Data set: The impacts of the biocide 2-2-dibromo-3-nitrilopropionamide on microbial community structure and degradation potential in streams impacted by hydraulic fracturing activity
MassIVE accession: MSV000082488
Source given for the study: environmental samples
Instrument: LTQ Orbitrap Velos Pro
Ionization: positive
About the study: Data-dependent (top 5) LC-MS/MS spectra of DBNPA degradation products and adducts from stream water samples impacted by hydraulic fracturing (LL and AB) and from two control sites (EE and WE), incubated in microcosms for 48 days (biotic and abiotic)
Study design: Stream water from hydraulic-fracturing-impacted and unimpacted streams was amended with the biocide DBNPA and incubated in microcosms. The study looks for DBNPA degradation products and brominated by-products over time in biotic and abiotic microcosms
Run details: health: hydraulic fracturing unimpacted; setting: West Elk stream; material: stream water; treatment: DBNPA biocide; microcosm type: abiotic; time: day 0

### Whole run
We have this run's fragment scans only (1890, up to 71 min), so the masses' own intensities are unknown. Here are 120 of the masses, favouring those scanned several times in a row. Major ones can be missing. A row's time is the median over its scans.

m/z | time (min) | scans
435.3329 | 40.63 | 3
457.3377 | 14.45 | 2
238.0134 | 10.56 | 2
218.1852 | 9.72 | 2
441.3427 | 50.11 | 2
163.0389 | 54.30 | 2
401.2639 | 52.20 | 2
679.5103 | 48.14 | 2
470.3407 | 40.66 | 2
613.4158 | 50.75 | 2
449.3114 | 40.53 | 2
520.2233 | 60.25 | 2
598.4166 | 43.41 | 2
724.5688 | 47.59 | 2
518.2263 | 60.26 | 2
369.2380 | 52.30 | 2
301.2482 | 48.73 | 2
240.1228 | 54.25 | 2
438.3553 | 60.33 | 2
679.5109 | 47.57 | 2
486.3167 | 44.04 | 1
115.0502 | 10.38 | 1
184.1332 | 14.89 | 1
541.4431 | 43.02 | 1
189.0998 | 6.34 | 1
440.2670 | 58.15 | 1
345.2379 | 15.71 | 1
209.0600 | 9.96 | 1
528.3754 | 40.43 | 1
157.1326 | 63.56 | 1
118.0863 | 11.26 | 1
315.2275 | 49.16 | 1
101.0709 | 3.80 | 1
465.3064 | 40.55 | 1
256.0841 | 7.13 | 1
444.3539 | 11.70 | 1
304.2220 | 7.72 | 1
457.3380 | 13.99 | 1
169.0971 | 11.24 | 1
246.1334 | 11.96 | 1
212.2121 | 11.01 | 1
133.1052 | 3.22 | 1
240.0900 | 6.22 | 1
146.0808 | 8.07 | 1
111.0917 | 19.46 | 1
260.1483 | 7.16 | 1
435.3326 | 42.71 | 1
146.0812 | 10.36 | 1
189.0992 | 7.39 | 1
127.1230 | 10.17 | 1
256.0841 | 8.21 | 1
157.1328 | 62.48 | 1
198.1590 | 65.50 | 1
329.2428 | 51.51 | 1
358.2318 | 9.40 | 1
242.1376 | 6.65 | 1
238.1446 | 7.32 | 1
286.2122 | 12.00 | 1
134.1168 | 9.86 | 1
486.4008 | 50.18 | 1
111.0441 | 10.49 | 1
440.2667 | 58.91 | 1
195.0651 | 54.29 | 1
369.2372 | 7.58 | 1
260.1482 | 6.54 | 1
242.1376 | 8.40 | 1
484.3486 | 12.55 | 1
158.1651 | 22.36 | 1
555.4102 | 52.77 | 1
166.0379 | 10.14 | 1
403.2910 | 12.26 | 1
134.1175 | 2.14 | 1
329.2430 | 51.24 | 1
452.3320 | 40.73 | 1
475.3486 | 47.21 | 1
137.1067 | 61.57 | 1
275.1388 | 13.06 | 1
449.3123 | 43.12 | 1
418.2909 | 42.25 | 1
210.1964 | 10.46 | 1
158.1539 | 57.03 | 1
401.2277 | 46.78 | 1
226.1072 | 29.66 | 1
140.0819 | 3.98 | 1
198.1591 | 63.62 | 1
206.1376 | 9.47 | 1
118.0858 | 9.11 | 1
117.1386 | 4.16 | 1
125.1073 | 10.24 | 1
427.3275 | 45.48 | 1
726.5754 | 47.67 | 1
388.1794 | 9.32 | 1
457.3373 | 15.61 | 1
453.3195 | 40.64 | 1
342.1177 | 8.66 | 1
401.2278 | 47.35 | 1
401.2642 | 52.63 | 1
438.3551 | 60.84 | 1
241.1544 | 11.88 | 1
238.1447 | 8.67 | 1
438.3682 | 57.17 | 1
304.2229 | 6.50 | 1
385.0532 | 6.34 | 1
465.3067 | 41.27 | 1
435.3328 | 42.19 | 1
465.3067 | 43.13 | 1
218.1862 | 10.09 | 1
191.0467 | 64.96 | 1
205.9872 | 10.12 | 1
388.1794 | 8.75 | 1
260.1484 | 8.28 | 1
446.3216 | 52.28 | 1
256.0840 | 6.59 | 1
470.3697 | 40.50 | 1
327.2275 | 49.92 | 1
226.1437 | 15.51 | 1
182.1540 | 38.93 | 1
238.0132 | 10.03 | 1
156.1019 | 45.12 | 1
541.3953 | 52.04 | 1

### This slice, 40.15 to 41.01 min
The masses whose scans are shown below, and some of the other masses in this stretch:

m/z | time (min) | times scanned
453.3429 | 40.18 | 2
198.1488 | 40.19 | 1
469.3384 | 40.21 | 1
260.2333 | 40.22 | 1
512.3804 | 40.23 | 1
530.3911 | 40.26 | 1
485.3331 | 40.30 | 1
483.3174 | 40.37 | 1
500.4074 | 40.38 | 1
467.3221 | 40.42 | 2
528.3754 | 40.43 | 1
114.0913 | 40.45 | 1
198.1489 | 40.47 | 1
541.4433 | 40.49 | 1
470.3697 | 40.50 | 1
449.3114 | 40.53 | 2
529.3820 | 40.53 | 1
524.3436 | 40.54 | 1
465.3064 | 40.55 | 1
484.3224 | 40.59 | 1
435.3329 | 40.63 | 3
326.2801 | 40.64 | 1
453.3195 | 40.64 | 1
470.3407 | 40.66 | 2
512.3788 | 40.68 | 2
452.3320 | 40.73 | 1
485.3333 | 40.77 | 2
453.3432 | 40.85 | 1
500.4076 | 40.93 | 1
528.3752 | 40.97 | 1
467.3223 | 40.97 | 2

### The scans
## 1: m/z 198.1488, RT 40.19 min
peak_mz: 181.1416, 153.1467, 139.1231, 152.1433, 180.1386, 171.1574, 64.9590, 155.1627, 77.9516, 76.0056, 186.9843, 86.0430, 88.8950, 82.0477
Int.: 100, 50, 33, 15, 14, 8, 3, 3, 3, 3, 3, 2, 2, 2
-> Ion C11H20NO2+, likely [M+H]+ of C11H19NO2; structure open. Much of the strong signal is not assigned to this ion.

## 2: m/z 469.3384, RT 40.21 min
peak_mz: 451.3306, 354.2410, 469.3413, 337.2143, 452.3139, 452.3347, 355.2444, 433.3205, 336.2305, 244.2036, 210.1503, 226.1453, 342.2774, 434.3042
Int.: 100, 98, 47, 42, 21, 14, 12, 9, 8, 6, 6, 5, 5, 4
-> Ion C24H45N4O5+, likely [M+H]+ of C24H44N4O5; structure open.
Assigned peaks: 469.3413: C24H45N4O5+ (precursor) | 452.3139: C24H42N3O5+ (loss of NH3) | 451.3306: C24H43N4O4+ (loss of H2O) | 434.3042: C24H40N3O4+ (loss of H2O + NH3) | 226.1453: C12H20NO3+ | 210.1503: C12H20NO2+

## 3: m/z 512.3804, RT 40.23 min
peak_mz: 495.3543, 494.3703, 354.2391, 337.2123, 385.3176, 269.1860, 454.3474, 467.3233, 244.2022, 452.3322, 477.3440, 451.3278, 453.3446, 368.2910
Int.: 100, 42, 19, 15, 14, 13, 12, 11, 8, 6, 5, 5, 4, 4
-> Ion C26H50N5O5+, likely [M+H]+ of C26H49N5O5; structure open.
Assigned peaks: 495.3543: C26H47N4O5+ (loss of NH3) | 494.3703: C26H48N5O4+ (loss of H2O) | 477.3440: C26H45N4O4+ (loss of H2O + NH3) | 467.3233: C24H43N4O5+ (loss of C2H7N) | 451.3278: C24H43N4O4+ (loss of C2H7NO) | 385.3176: C20H41N4O3+ | 354.2391: C18H32N3O4+ | 337.2123: C18H29N2O4+ | 269.1860: C14H25N2O3+ | 244.2022: C12H26N3O2+

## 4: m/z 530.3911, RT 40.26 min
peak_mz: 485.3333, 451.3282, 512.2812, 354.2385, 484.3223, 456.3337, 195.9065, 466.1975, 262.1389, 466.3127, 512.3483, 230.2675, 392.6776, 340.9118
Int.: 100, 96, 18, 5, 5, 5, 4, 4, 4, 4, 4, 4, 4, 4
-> Tentative composition C26H52N5O6+. This ion alone may not settle the call.
Assigned peaks: 485.3333: C24H45N4O6+ (loss of C2H7N) | 451.3282: C24H43N4O4+ | 354.2385: C18H32N3O4+

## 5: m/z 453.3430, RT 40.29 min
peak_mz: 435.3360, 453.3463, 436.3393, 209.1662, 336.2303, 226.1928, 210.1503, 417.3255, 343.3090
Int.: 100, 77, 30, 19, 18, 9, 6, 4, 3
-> Tentatively O=C1CCCCC(=O)NCCCCCCNC(=O)CCCCC(=O)NCCCCCCN1 or a related isomer (C24H44N4O4, [M+H]+). Class: Lactams.
Assigned peaks: 453.3463: C24H45N4O4+ (precursor) | 435.3360: C24H43N4O3+ (loss of H2O) | 210.1503: C12H20NO2+ | 209.1662: C12H21N2O+
Chance of each structure for C24H44N4O4 [M+H]+: O=C1CCCCC(=O)NCCCCCCNC(=O)CCCCC(=O)NCCCCCCN1 0.38 | O=C1CCCCCNC(=O)CCCCCNC(=O)CCCCCNC(=O)CCCCCN1 0.08 | other 0.54

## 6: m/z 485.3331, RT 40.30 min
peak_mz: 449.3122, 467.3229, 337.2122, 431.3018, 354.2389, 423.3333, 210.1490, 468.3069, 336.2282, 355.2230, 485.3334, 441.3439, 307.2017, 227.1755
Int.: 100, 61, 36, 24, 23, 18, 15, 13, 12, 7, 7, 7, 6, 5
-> Ion C24H45N4O6+, likely [M+H]+ of C24H44N4O6; structure open.
Assigned peaks: 485.3334: C24H45N4O6+ (precursor) | 468.3069: C24H42N3O6+ (loss of NH3) | 467.3229: C24H43N4O5+ (loss of H2O) | 449.3122: C24H41N4O4+ (loss of 2 H2O) | 441.3439: C23H45N4O4+ (loss of CO2) | 431.3018: C24H39N4O3+ (loss of 3 H2O) | 423.3333: C23H43N4O3+ (loss of CH2O3) | 355.2230: C18H31N2O5+ | 354.2389: C18H32N3O4+ | 337.2122: C18H29N2O4+ | 336.2282: C18H30N3O3+ | 307.2017: C17H27N2O3+ | 227.1755: C12H23N2O2+ | 210.1490: C12H20NO2+

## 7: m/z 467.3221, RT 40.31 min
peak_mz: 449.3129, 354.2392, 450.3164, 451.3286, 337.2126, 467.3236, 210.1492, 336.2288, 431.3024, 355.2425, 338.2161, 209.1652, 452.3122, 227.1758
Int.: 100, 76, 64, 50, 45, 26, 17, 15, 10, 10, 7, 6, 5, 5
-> Ion C24H43N4O5+, likely [M+H]+ of C24H42N4O5; structure open.
Assigned peaks: 467.3236: C24H43N4O5+ (precursor) | 449.3129: C24H41N4O4+ (loss of H2O) | 431.3024: C24H39N4O3+ (loss of 2 H2O) | 354.2392: C18H32N3O4+ | 337.2126: C18H29N2O4+ | 336.2288: C18H30N3O3+ | 227.1758: C12H23N2O2+ | 210.1492: C12H20NO2+ | 209.1652: C12H21N2O+

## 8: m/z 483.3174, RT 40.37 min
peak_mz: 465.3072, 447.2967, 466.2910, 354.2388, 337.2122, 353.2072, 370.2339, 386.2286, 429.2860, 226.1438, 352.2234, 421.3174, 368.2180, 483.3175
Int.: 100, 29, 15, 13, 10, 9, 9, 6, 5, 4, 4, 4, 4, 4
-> Ion C24H43N4O6+, likely [M+H]+ of C24H42N4O6; structure open.
Assigned peaks: 483.3175: C24H43N4O6+ (precursor) | 466.2910: C24H40N3O6+ (loss of NH3) | 465.3072: C24H41N4O5+ (loss of H2O) | 447.2967: C24H39N4O4+ (loss of 2 H2O) | 429.2860: C24H37N4O3+ (loss of 3 H2O) | 386.2286: C18H32N3O6+ (loss of C6H11N) | 370.2339: C18H32N3O5+ | 354.2388: C18H32N3O4+ | 353.2072: C18H29N2O5+ | 337.2122: C18H29N2O4+ | 226.1438: C12H20NO3+

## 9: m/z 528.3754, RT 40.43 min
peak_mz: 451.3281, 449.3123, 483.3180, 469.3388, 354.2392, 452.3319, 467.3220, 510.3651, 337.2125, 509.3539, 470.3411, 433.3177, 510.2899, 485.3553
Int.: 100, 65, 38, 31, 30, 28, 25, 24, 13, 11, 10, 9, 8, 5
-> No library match. No formula scored well. Neutral losses: H2O to 510.3651, C2H7N to 483.3180.

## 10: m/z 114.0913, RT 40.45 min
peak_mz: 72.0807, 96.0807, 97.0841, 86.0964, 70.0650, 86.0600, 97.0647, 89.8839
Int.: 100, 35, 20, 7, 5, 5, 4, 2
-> The ion is C6H12NO+.
Assigned peaks: 97.0647: C6H9O+ (loss of NH3) | 96.0807: C6H10N+ (loss of H2O) | 86.0964: C5H12N+ (loss of CO) | 86.0600: C4H8NO+ (loss of C2H4) | 72.0807: C4H10N+ (loss of C2H2O) | 70.0650: C4H8N+ (loss of C2H4O)

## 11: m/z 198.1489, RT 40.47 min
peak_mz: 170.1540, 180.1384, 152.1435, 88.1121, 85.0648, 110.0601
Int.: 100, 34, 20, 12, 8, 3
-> The ion is C11H20NO2+.
Assigned peaks: 180.1384: C11H18NO+ (loss of H2O) | 170.1540: C10H20NO+ (loss of CO) | 152.1435: C10H18N+ (loss of CH2O2) | 88.1121: C5H14N+ | 85.0648: C5H9O+

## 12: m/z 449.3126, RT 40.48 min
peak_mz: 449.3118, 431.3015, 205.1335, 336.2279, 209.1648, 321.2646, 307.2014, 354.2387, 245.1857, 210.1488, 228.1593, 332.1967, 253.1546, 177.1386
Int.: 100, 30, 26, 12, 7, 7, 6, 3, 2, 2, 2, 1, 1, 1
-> Tentative composition C24H41N4O4+.
Assigned peaks: 449.3118: C24H41N4O4+ (precursor) | 431.3015: C24H39N4O3+ (loss of H2O) | 354.2387: C18H32N3O4+ (loss of C6H9N) | 336.2279: C18H30N3O3+ | 332.1967: C18H26N3O3+ | 321.2646: C18H33N4O+ | 307.2014: C17H27N2O3+ | 253.1546: C13H21N2O3+ | 245.1857: C12H25N2O3+ | 228.1593: C12H22NO3+ | 210.1488: C12H20NO2+ | 209.1648: C12H21N2O+ | 205.1335: C12H17N2O+ | 177.1386: C11H17N2+

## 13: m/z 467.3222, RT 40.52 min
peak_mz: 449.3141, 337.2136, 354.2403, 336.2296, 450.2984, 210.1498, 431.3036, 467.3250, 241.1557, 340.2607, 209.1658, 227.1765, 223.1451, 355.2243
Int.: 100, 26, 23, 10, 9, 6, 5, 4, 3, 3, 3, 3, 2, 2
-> The ion is C24H43N4O5+.
Assigned peaks: 467.3250: C24H43N4O5+ (precursor) | 450.2984: C24H40N3O5+ (loss of NH3) | 449.3141: C24H41N4O4+ (loss of H2O) | 431.3036: C24H39N4O3+ (loss of 2 H2O) | 337.2136: C18H29N2O4+ | 210.1498: C12H20NO2+

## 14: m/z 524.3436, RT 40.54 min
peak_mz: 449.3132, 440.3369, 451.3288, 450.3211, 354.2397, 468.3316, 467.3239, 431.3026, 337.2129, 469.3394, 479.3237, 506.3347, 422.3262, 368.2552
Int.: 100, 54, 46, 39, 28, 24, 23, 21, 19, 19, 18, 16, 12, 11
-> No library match. No formula scored well. Neutral losses: H2O to 506.3347, CH3NO to 479.3237, C2H5NO2 to 449.3132.

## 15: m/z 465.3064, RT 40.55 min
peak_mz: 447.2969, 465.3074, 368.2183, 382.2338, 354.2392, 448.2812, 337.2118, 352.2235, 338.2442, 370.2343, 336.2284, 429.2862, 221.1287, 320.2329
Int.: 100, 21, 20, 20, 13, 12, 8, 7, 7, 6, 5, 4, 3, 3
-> Ion C24H41N4O5+, likely [M+H]+ of C24H40N4O5; structure open.
Assigned peaks: 465.3074: C24H41N4O5+ (precursor) | 448.2812: C24H38N3O5+ (loss of NH3) | 447.2969: C24H39N4O4+ (loss of H2O) | 382.2338: C19H32N3O5+ (loss of C5H9N) | 370.2343: C18H32N3O5+ (loss of C6H9N) | 368.2183: C18H30N3O5+ (loss of C6H11N) | 354.2392: C18H32N3O4+ | 352.2235: C18H30N3O4+ | 338.2442: C18H32N3O3+ | 337.2118: C18H29N2O4+ | 336.2284: C18H30N3O3+

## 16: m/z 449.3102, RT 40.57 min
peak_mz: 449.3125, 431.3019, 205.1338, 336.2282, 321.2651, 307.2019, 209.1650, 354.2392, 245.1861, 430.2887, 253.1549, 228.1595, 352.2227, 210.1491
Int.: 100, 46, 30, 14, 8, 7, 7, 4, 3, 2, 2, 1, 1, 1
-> Tentative composition C24H41N4O4+.
Assigned peaks: 449.3125: C24H41N4O4+ (precursor) | 431.3019: C24H39N4O3+ (loss of H2O) | 354.2392: C18H32N3O4+ (loss of C6H9N) | 336.2282: C18H30N3O3+ | 321.2651: C18H33N4O+ | 307.2019: C17H27N2O3+ | 245.1861: C12H25N2O3+ | 209.1650: C12H21N2O+ | 205.1338: C12H17N2O+

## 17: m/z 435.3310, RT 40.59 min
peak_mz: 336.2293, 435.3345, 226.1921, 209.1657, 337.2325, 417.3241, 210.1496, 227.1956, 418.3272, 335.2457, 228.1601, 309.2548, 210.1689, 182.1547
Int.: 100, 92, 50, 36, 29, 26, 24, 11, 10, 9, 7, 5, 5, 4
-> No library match. Ranked ion formulas (unconfirmed): C24H43N4O3+ 0.10.

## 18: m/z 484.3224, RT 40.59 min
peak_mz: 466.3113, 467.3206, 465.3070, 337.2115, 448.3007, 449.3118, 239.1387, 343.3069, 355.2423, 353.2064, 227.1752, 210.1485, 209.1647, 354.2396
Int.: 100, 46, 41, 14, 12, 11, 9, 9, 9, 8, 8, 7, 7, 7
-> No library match. No formula scored well. Neutral losses: H2O to 466.3113, 2 H2O to 448.3007.

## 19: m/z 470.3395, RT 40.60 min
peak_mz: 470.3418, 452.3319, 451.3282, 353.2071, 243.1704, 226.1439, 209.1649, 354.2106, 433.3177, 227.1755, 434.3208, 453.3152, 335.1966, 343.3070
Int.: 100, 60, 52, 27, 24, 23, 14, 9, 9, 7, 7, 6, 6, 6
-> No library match. No formula scored well. Neutral losses: NH3 to 453.3152, 2 H2O to 434.3208.

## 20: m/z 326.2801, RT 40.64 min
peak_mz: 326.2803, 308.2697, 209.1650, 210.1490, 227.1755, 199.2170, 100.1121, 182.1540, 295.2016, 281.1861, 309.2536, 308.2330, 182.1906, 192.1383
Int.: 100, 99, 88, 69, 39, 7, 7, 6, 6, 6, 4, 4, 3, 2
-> The ion is C18H36N3O2+.
Assigned peaks: 326.2803: C18H36N3O2+ (precursor) | 309.2536: C18H33N2O2+ (loss of NH3) | 308.2697: C18H34N3O+ (loss of H2O) | 227.1755: C12H23N2O2+ (loss of C6H13N) | 210.1490: C12H20NO2+ | 209.1650: C12H21N2O+ | 199.2170: C12H27N2+ | 182.1540: C11H20NO+ | 100.1121: C6H14N+
Chance of each structure for C18H35N3O2 [M+H]+: O=C1CCCCC(=O)NCCCCCCNCCCCCCN1 (in silico) 0.14 | other 0.86

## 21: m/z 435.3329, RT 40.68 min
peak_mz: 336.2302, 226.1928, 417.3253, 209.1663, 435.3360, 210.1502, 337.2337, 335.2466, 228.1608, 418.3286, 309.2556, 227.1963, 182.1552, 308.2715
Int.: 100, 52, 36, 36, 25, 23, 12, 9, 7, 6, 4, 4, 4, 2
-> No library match. Ranked ion formulas (unconfirmed): C24H43N4O3+ 0.79. If right, neutral C24H42N4O3, [M+H]+. Under C24H43N4O3+: assigned product ions: 417.3253 C24H41N4O2+, 335.2466 C23H31N2+, 228.1608 C12H22NO3+, 210.1502 C12H20NO2+, 209.1663 C12H21N2O+.

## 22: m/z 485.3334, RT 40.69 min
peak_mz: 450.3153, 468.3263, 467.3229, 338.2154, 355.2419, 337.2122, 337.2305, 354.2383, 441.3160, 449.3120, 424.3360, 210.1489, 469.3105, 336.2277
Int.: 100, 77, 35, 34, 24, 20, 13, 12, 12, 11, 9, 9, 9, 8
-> Tentative composition C24H45N4O6+. This ion alone may not settle the call.

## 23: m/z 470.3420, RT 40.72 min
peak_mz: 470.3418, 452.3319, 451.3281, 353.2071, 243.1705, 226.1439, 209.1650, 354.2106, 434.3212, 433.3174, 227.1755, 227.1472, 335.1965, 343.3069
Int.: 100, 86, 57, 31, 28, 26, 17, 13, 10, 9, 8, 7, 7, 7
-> Ion C24H45N4O5+, likely [M+H]+ of C24H44N4O5; structure open. The selected precursor is its M+1 isotope peak.

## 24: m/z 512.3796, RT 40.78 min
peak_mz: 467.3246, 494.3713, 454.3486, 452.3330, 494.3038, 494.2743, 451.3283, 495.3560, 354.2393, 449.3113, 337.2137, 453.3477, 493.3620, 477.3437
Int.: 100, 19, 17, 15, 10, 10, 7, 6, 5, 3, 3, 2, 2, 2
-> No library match. No formula scored well. Neutral losses: H2O to 494.3713, C2H7N to 467.3246.

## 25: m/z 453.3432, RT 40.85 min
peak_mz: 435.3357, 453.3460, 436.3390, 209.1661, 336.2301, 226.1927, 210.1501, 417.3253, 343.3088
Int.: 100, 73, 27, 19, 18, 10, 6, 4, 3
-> Tentatively O=C1CCCCC(=O)NCCCCCCNC(=O)CCCCC(=O)NCCCCCCN1 or a related isomer (C24H44N4O4, [M+H]+).
Assigned peaks: 453.3460: C24H45N4O4+ (precursor) | 435.3357: C24H43N4O3+ (loss of H2O) | 417.3253: C24H41N4O2+ (loss of 2 H2O) | 210.1501: C12H20NO2+ | 209.1661: C12H21N2O+
Chance of each structure for C24H44N4O4 [M+H]+: O=C1CCCCC(=O)NCCCCCCNC(=O)CCCCC(=O)NCCCCCCN1 0.38 | O=C1CCCCCNC(=O)CCCCCNC(=O)CCCCCNC(=O)CCCCCN1 0.08 | other 0.54

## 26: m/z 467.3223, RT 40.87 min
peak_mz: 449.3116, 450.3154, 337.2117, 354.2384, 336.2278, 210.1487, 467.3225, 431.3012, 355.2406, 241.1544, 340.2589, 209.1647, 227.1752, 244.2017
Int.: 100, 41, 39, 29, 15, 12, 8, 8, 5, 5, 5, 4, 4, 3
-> Ion C24H43N4O5+, likely [M+H]+ of C24H42N4O5; structure open. Class: Lactams.
Assigned peaks: 467.3225: C24H43N4O5+ (precursor) | 449.3116: C24H41N4O4+ (loss of H2O) | 431.3012: C24H39N4O3+ (loss of 2 H2O) | 354.2384: C18H32N3O4+ | 340.2589: C18H34N3O3+ | 337.2117: C18H29N2O4+ | 336.2278: C18H30N3O3+ | 241.1544: C12H21N2O3+ | 210.1487: C12H20NO2+ | 209.1647: C12H21N2O+

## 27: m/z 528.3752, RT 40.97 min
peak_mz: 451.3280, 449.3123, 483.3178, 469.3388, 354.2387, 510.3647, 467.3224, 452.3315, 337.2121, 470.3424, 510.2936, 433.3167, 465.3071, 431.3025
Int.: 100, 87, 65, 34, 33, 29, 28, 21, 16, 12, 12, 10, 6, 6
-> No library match. No formula scored well. Neutral losses: H2O to 510.3647, C2H7N to 483.3178.

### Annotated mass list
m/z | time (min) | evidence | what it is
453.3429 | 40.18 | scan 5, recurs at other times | tentatively O=C1CCCCC(=O)NCCCCCCNC(=O)CCCCC(=O)NCCCCCCN1 or an isomer, C24H44N4O4 [M+H]+, usually a lab contaminant (perhaps background, or a peak's tail)
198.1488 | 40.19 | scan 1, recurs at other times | probably C11H19NO2 [M+H]+ (the spectrum may be mixed) (perhaps background, or a peak's tail)
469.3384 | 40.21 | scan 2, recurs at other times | probably C24H44N4O5 [M+H]+ (perhaps background, or a peak's tail)
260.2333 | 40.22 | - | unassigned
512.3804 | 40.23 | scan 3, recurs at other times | probably C26H49N5O5 [M+H]+ (perhaps background, or a peak's tail)
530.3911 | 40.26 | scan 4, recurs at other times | tentatively C26H52N5O6+ (perhaps background, or a peak's tail)
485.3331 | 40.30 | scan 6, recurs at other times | probably C24H44N4O6 [M+H]+ (perhaps background, or a peak's tail)
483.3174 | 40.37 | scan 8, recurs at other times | probably C24H42N4O6 [M+H]+ (perhaps background, or a peak's tail)
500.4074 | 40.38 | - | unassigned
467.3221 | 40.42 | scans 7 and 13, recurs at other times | probably C24H42N4O5 [M+H]+ (perhaps background, or a peak's tail)
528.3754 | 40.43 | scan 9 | unassigned
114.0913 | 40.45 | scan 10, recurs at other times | C6H12NO+ (perhaps background, or a peak's tail)
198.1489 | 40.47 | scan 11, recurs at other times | C11H20NO2+ (perhaps background, or a peak's tail)
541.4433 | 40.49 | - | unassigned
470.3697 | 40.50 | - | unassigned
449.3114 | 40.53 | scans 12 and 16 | tentatively C24H41N4O4+
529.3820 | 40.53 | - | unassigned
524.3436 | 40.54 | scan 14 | unassigned
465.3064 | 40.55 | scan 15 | probably C24H40N4O5 [M+H]+
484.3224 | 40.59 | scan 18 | unassigned
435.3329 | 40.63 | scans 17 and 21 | unassigned
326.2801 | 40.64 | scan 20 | C18H36N3O2+
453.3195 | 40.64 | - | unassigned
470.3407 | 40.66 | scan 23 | perhaps an isotope peak of C24H45N4O5+
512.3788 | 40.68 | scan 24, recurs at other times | unassigned (perhaps background, or a peak's tail)
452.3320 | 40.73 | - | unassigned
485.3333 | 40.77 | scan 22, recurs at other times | tentatively C24H45N4O6+ (perhaps background, or a peak's tail)
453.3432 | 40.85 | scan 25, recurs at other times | tentatively O=C1CCCCC(=O)NCCCCCCNC(=O)CCCCC(=O)NCCCCCCN1 or an isomer, C24H44N4O4 [M+H]+, usually a lab contaminant (perhaps background, or a peak's tail)
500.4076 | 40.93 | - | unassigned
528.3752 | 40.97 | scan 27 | unassigned
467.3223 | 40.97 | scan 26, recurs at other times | probably C24H42N4O5 [M+H]+ (perhaps background, or a peak's tail)